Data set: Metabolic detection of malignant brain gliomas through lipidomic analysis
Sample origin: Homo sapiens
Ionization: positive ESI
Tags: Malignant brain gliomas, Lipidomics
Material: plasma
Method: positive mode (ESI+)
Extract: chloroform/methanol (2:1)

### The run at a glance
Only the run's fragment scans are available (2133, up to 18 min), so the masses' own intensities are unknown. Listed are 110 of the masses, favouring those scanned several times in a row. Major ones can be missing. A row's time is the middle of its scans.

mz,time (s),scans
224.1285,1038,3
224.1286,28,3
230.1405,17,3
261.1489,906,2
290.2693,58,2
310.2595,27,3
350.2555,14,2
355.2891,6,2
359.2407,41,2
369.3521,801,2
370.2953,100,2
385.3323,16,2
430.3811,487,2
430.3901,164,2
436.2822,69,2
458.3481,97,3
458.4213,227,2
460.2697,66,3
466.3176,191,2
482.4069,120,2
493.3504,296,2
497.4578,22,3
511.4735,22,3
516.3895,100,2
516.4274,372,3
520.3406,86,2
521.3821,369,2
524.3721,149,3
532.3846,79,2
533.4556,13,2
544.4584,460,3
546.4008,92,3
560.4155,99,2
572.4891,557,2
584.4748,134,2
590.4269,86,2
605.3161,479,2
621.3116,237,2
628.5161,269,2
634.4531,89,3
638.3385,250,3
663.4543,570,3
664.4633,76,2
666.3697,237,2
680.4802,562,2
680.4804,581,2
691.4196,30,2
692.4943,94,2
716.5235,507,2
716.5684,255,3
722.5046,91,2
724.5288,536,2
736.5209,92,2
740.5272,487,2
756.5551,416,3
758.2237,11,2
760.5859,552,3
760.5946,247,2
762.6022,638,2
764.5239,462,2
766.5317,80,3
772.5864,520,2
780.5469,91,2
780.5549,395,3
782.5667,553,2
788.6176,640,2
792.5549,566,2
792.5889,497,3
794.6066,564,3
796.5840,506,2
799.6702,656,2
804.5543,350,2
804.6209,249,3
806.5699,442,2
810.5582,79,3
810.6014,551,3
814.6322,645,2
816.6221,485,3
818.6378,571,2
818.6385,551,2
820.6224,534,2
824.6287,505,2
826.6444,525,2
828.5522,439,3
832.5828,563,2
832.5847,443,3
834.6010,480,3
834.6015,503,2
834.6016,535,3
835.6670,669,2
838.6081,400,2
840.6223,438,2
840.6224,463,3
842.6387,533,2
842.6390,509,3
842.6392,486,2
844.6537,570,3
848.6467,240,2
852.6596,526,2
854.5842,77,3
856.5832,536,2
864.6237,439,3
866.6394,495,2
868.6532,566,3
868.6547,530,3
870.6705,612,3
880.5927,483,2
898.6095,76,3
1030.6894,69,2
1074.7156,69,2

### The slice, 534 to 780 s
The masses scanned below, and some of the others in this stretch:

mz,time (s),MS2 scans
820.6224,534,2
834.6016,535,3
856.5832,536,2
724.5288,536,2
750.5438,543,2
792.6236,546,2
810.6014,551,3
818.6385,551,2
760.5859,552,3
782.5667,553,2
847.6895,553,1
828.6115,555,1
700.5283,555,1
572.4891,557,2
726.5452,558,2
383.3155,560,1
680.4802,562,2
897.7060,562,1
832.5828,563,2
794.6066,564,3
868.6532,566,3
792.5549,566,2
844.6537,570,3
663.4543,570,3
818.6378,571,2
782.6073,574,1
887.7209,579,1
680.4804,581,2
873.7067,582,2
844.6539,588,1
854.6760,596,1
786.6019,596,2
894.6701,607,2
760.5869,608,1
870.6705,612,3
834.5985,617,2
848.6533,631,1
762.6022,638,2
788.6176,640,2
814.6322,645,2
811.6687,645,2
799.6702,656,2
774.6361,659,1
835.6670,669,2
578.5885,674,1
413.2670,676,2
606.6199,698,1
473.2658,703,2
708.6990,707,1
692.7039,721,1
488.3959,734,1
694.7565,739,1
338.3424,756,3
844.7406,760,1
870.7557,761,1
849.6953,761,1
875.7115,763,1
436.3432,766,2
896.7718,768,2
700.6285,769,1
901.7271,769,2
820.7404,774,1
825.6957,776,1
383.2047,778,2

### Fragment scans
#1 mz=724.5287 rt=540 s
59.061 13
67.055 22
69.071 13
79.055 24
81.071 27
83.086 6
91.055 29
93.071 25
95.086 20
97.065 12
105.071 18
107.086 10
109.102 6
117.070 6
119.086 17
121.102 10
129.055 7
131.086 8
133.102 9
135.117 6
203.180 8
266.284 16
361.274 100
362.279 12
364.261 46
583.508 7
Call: Composition C41H75NO7P+; not identified further. Likely class: Glycerophospholipids.
Annotated peaks:
203.180 C15H23+
135.117 C10H15+
133.102 C10H13+
131.086 C10H11+
129.055 C6H9O3+
121.102 C9H13+
119.086 C9H11+
117.070 C9H9+
109.102 C8H13+
107.086 C8H11+
105.071 C8H9+
97.065 C6H9O+
95.086 C7H11+
93.071 C7H9+
91.055 C7H7+
83.086 C6H11+
81.071 C6H9+
79.055 C6H7+
69.071 C5H9+
67.055 C5H7+

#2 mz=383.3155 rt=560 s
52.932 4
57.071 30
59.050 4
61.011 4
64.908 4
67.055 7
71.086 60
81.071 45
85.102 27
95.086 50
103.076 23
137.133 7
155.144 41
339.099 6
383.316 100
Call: Likely formula C23H44O5 ([M+H-H2O]+, ion C23H43O4+). Likely class: Glycerolipids.
Annotated peaks:
383.316 C23H43O4+ (precursor)
155.144 C10H19O+
137.133 C10H17+
103.076 C5H11O2+
95.086 C7H11+
85.102 C6H13+
81.071 C6H9+
71.086 C5H11+
67.055 C5H7+
59.050 C3H7O+
57.071 C4H9+

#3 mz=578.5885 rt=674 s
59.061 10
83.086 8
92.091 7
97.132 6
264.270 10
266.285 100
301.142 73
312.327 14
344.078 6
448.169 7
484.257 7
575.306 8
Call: Tentative composition C38H76NO2+. This scan alone may not settle the call.

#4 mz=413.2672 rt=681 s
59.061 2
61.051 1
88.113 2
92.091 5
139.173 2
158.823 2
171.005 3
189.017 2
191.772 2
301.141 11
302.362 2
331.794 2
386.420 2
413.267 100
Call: Composition C24H38NaO4+; not identified further.

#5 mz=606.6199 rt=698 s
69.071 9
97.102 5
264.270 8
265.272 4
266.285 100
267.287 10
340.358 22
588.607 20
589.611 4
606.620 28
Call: Composition C40H80NO2+; not identified further.

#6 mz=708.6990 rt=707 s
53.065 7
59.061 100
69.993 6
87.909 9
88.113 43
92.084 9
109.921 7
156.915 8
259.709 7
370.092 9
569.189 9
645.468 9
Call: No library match. Formula: undetermined. By mass alone: 88.113 C5H14N+, 59.061 C2H7N2+.

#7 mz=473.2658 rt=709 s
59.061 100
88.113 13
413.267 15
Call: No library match. Candidate ion formulas, none certain: C26H37N2O6+, score 0.24. By mass alone: 88.113 C5H14N+, 59.061 C2H7N2+.

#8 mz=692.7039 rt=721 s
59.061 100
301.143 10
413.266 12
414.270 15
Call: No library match. Candidate ion formulas, none certain: C44H90N3O2+, score 0.09. By mass alone: 59.061 C2H7N2+.

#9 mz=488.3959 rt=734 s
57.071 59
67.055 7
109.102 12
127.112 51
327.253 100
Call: Tentative composition C27H54NO6+.
Annotated peaks:
127.112 C8H15O+
109.102 C8H13+
67.055 C5H7+
57.071 C4H9+

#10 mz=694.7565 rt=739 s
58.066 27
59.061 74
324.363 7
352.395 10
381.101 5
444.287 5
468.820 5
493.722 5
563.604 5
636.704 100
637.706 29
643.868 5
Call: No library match. Formula: undetermined. By mass alone: 59.061 C2H7N2+, 58.066 C3H8N+.

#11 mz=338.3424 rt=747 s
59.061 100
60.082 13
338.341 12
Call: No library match. Formula: undetermined. By mass alone: 60.082 C3H10N+, 59.061 C2H7N2+.

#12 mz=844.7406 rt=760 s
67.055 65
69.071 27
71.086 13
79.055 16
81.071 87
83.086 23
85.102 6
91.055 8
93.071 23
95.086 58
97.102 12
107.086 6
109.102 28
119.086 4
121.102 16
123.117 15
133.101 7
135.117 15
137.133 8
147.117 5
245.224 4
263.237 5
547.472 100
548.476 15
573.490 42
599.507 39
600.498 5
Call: Level 3: TG 50:4 | C53H94O6 | [M+NH4]+. Sum composition; the individual chains are not resolved.
Annotated peaks:
599.507 C39H67O4+
573.490 C37H65O4+
147.117 C11H15+
137.133 C10H17+
135.117 C10H15+
133.101 C10H13+
123.117 C9H15+
121.102 C9H13+
119.086 C9H11+
109.102 C8H13+
107.086 C8H11+
97.102 C7H13+
95.086 C7H11+
93.071 C7H9+
91.055 C7H7+
85.102 C6H13+
83.086 C6H11+
81.071 C6H9+
79.055 C6H7+
71.086 C5H11+
69.071 C5H9+
67.055 C5H7+

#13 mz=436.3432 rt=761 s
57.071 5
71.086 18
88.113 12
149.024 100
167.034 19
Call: Likely formula C26H42O4 ([M+NH4]+, ion C26H46NO4+). Likely class: Benzene and substituted derivatives.
Possible structures for C26H42O4 [M+NH4]+ (probability):
Dinonyl phthalate, CCCCCCCCCOC(=O)c1ccccc1C(=O)OCCCCCCCCC: 0.11
Octyl decyl phthalate, CCCCCCCCCCOC(=O)c1ccccc1C(=O)OCCCCCCCC: 0.05
1-O-heptyl 2-O-undecyl benzene-1,2-dicarboxylate, CCCCCCCCCCCOC(=O)c1ccccc1C(=O)OCCCCCCC: 0.04
bis(2-ethylheptyl) benzene-1,2-dicarboxylate, CCCCCC(CC)COC(=O)c1ccccc1C(=O)OCC(CC)CCCCC: 0.03
not listed: 0.77
Annotated peaks:
167.034 C8H7O4+
149.024 C8H5O3+
71.086 C5H11+
57.071 C4H9+

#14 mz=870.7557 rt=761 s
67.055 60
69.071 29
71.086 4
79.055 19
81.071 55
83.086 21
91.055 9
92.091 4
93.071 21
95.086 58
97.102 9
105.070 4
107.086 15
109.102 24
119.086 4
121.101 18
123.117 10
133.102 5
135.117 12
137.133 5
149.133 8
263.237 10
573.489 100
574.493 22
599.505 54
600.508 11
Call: Level 3: TG 52:5 | C55H96O6 | [M+NH4]+.
Annotated peaks:
599.505 C39H67O4+
573.489 C37H65O4+
149.133 C11H17+
137.133 C10H17+
135.117 C10H15+
133.102 C10H13+
123.117 C9H15+
121.101 C9H13+
119.086 C9H11+
109.102 C8H13+
107.086 C8H11+
105.070 C8H9+
97.102 C7H13+
95.086 C7H11+
93.071 C7H9+
91.055 C7H7+
83.086 C6H11+
81.071 C6H9+
79.055 C6H7+
71.086 C5H11+
69.071 C5H9+
67.055 C5H7+

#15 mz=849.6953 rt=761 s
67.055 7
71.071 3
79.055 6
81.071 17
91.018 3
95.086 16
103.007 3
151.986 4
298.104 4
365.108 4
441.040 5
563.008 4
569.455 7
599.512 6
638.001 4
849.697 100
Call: Appears at about the same time as scan 12, and the two masses fit one molecule, C53H94O6, as [M+NH4]+ there and [M+Na]+ here. So this ion is probably C53H94NaO6+.
Annotated peaks:
849.697 C53H94NaO6+ (precursor)
95.086 C7H11+
81.071 C6H9+
79.055 C6H7+
67.055 C5H7+

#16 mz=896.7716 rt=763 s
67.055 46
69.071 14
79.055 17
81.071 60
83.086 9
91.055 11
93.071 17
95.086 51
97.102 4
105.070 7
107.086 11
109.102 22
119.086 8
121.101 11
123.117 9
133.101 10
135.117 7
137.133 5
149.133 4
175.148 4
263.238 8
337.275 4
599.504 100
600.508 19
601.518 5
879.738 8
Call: Level 3: TG 54:6 | C57H98O6 | [M+NH4]+. Only the total of carbons and double bonds is known.
Annotated peaks:
337.275 C21H37O3+
263.238 C18H31O+
175.148 C13H19+
149.133 C11H17+
137.133 C10H17+
135.117 C10H15+
133.101 C10H13+
123.117 C9H15+
121.101 C9H13+
119.086 C9H11+
109.102 C8H13+
107.086 C8H11+
105.070 C8H9+
97.102 C7H13+
95.086 C7H11+
93.071 C7H9+
91.055 C7H7+
83.086 C6H11+
81.071 C6H9+
79.055 C6H7+
69.071 C5H9+
67.055 C5H7+

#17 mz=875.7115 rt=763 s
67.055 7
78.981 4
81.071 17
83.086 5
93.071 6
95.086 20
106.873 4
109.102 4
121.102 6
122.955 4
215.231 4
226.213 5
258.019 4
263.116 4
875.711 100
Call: Comes out with scan 14, and together they fit one molecule, C55H96O6, as [M+NH4]+ there and [M+Na]+ here. The ion is then C55H96NaO6+.
Annotated peaks:
875.711 C55H96NaO6+ (precursor)
121.102 C9H13+
109.102 C8H13+
95.086 C7H11+
93.071 C7H9+
83.086 C6H11+
81.071 C6H9+
67.055 C5H7+

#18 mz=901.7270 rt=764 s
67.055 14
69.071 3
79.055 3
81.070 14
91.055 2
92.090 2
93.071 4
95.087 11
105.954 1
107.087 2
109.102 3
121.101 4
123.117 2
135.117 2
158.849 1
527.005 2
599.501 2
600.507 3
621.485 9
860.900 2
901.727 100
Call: Elutes with scan 16, and together they fit one molecule, C57H98O6, as [M+NH4]+ there and [M+Na]+ here. The ion is then C57H98NaO6+.
Annotated peaks:
901.727 C57H98NaO6+ (precursor)
135.117 C10H15+
123.117 C9H15+
121.101 C9H13+
109.102 C8H13+
107.087 C8H11+
95.087 C7H11+
93.071 C7H9+
91.055 C7H7+
81.070 C6H9+
79.055 C6H7+
69.071 C5H9+
67.055 C5H7+

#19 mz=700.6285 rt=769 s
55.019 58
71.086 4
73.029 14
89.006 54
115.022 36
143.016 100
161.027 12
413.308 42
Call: Tentative composition C42H86NO4S+.
Possible structures for C42H82O4S [M+NH4]+ (probability):
CC(C)CCCCCCCCCCCCCCCOC(=O)CCSCCC(=O)OCCCCCCCCCCCCCCCC(C)C: 0.20
octadecyl 3-(3-octadecoxy-3-oxopropyl)sulfanylpropanoate, CCCCCCCCCCCCCCCCCCOC(=O)CCSCCC(=O)OCCCCCCCCCCCCCCCCCC: 0.11
CCCCCCCCC(CCCCCCCC)COC(=O)CCSCCC(=O)OCC(CCCCCCCC)CCCCCCCC: 0.07
not listed: 0.62
Annotated peaks:
143.016 C6H7O2S+
115.022 C5H7OS+
89.006 C3H5OS+
73.029 C3H5O2+
71.086 C5H11+
55.019 C3H3O+

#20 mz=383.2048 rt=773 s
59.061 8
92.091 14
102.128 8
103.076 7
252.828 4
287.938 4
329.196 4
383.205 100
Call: Composition C18H32NaO7+; not identified further. Another ion of the same compound would help confirm this.

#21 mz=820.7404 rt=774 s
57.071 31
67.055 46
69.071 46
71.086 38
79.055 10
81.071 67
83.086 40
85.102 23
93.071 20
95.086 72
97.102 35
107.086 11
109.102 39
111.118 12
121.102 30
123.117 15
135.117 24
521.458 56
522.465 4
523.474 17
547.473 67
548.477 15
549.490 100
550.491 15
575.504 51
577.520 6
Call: Lipid: TG 48:2 (C51H94O6, [M+NH4]+).
Annotated peaks:
549.490 C35H65O4+
523.474 C33H63O4+
521.458 C33H61O4+
135.117 C10H15+
123.117 C9H15+
121.102 C9H13+
111.118 C8H15+
109.102 C8H13+
107.086 C8H11+
97.102 C7H13+
95.086 C7H11+
93.071 C7H9+
85.102 C6H13+
83.086 C6H11+
81.071 C6H9+
79.055 C6H7+
71.086 C5H11+
69.071 C5H9+
67.055 C5H7+
57.071 C4H9+

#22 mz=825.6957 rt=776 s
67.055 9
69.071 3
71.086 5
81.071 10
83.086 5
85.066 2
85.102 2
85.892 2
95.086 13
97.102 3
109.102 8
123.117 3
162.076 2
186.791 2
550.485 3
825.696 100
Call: Elutes with scan 21, and together they fit one molecule, C51H94O6, as [M+NH4]+ there and [M+Na]+ here. So this ion is probably C51H94NaO6+.
Annotated peaks:
825.696 C51H94NaO6+ (precursor)
123.117 C9H15+
109.102 C8H13+
97.102 C7H13+
95.086 C7H11+
85.102 C6H13+
85.066 C5H9O+
83.086 C6H11+
81.071 C6H9+
71.086 C5H11+
69.071 C5H9+
67.055 C5H7+

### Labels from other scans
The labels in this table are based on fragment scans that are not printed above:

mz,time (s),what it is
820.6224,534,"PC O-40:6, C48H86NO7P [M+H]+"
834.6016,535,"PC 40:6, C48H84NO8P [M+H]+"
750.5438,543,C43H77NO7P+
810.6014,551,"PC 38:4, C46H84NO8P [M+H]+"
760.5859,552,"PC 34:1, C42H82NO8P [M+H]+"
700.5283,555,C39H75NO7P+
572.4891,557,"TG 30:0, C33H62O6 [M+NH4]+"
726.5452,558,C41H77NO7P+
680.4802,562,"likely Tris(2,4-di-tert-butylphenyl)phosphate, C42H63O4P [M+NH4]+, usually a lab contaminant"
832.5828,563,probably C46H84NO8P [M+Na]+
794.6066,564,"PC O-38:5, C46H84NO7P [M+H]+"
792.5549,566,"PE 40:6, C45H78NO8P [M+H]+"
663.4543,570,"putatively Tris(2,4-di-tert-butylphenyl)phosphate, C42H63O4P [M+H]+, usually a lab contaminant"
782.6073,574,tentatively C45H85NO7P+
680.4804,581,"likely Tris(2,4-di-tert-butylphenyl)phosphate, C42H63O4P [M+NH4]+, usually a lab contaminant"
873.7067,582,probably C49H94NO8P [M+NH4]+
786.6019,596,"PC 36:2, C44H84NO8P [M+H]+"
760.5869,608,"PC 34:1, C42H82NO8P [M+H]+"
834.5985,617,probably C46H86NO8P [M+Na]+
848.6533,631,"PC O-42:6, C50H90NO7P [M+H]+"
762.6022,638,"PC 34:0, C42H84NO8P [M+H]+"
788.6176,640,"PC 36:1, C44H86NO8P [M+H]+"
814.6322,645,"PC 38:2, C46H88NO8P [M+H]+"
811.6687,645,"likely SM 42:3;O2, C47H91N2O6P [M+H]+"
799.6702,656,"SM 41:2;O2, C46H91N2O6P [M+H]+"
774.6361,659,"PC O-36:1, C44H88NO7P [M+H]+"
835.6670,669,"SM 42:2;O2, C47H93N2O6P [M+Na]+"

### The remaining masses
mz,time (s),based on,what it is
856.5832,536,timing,probably [M+Na]+ of the molecule that gives 834.6016 (PC 40:6)
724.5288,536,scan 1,C41H75NO7P+
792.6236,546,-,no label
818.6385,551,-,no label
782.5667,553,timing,probably [M+Na]+ of the molecule that gives 760.5859 (PC 34:1)
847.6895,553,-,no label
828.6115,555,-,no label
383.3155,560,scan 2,probably C23H44O5 [M+H-H2O]+
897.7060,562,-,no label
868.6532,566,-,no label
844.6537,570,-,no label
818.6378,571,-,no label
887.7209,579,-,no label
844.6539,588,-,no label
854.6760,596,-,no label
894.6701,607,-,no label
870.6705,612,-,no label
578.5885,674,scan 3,tentatively C38H76NO2+
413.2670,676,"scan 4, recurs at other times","probably C24H38NaO4+ (perhaps background, or a peak's tail)"
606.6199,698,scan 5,probably C40H80NO2+
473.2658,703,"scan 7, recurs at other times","no label (perhaps background, or a peak's tail)"
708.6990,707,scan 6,no label
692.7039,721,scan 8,no label
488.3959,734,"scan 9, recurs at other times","tentatively C27H54NO6+ (perhaps background, or a peak's tail)"
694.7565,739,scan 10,no label
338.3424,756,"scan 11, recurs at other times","no label (perhaps background, or a peak's tail)"
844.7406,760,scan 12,"TG 50:4, C53H94O6 [M+NH4]+"
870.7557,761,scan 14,"TG 52:5, C55H96O6 [M+NH4]+"
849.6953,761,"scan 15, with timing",probably [M+Na]+ of the molecule that gives 844.7406 (TG 50:4)
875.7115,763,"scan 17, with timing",probably [M+Na]+ of the molecule that gives 870.7557 (TG 52:5)
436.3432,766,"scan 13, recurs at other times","probably C26H42O4 [M+NH4]+ (perhaps background, or a peak's tail)"
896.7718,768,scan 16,"TG 54:6, C57H98O6 [M+NH4]+"
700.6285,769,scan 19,tentatively C42H86NO4S+
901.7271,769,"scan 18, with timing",probably [M+Na]+ of the molecule that gives 896.7718 (TG 54:6)
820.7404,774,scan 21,"TG 48:2, C51H94O6 [M+NH4]+"
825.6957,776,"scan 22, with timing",probably [M+Na]+ of the molecule that gives 820.7404 (TG 48:2)
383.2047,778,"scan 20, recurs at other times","probably C18H32NaO7+ (perhaps background, or a peak's tail)"

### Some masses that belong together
- At 535 s, 2 masses probably come from one molecule, PC 40:6 (C48H84NO8P): 834.6016 [M+H]+ and 856.5832 [M+Na]+.
- At 552 s, 2 masses probably come from one molecule, PC 34:1 (C42H82NO8P): 760.5859 [M+H]+ and 782.5667 [M+Na]+.
- At 760 s, 2 masses probably come from one molecule, TG 50:4 (C53H94O6): 844.7406 [M+NH4]+ and 849.6953 [M+Na]+.
- At 761 s, 2 masses probably come from one molecule, TG 52:5 (C55H96O6): 870.7557 [M+NH4]+ and 875.7115 [M+Na]+.
- At 768 s, 2 masses probably come from one molecule, TG 54:6 (C57H98O6): 896.7718 [M+NH4]+ and 901.7271 [M+Na]+.
- At 774 s, 2 masses probably come from one molecule, TG 48:2 (C51H94O6): 820.7404 [M+NH4]+ and 825.6957 [M+Na]+.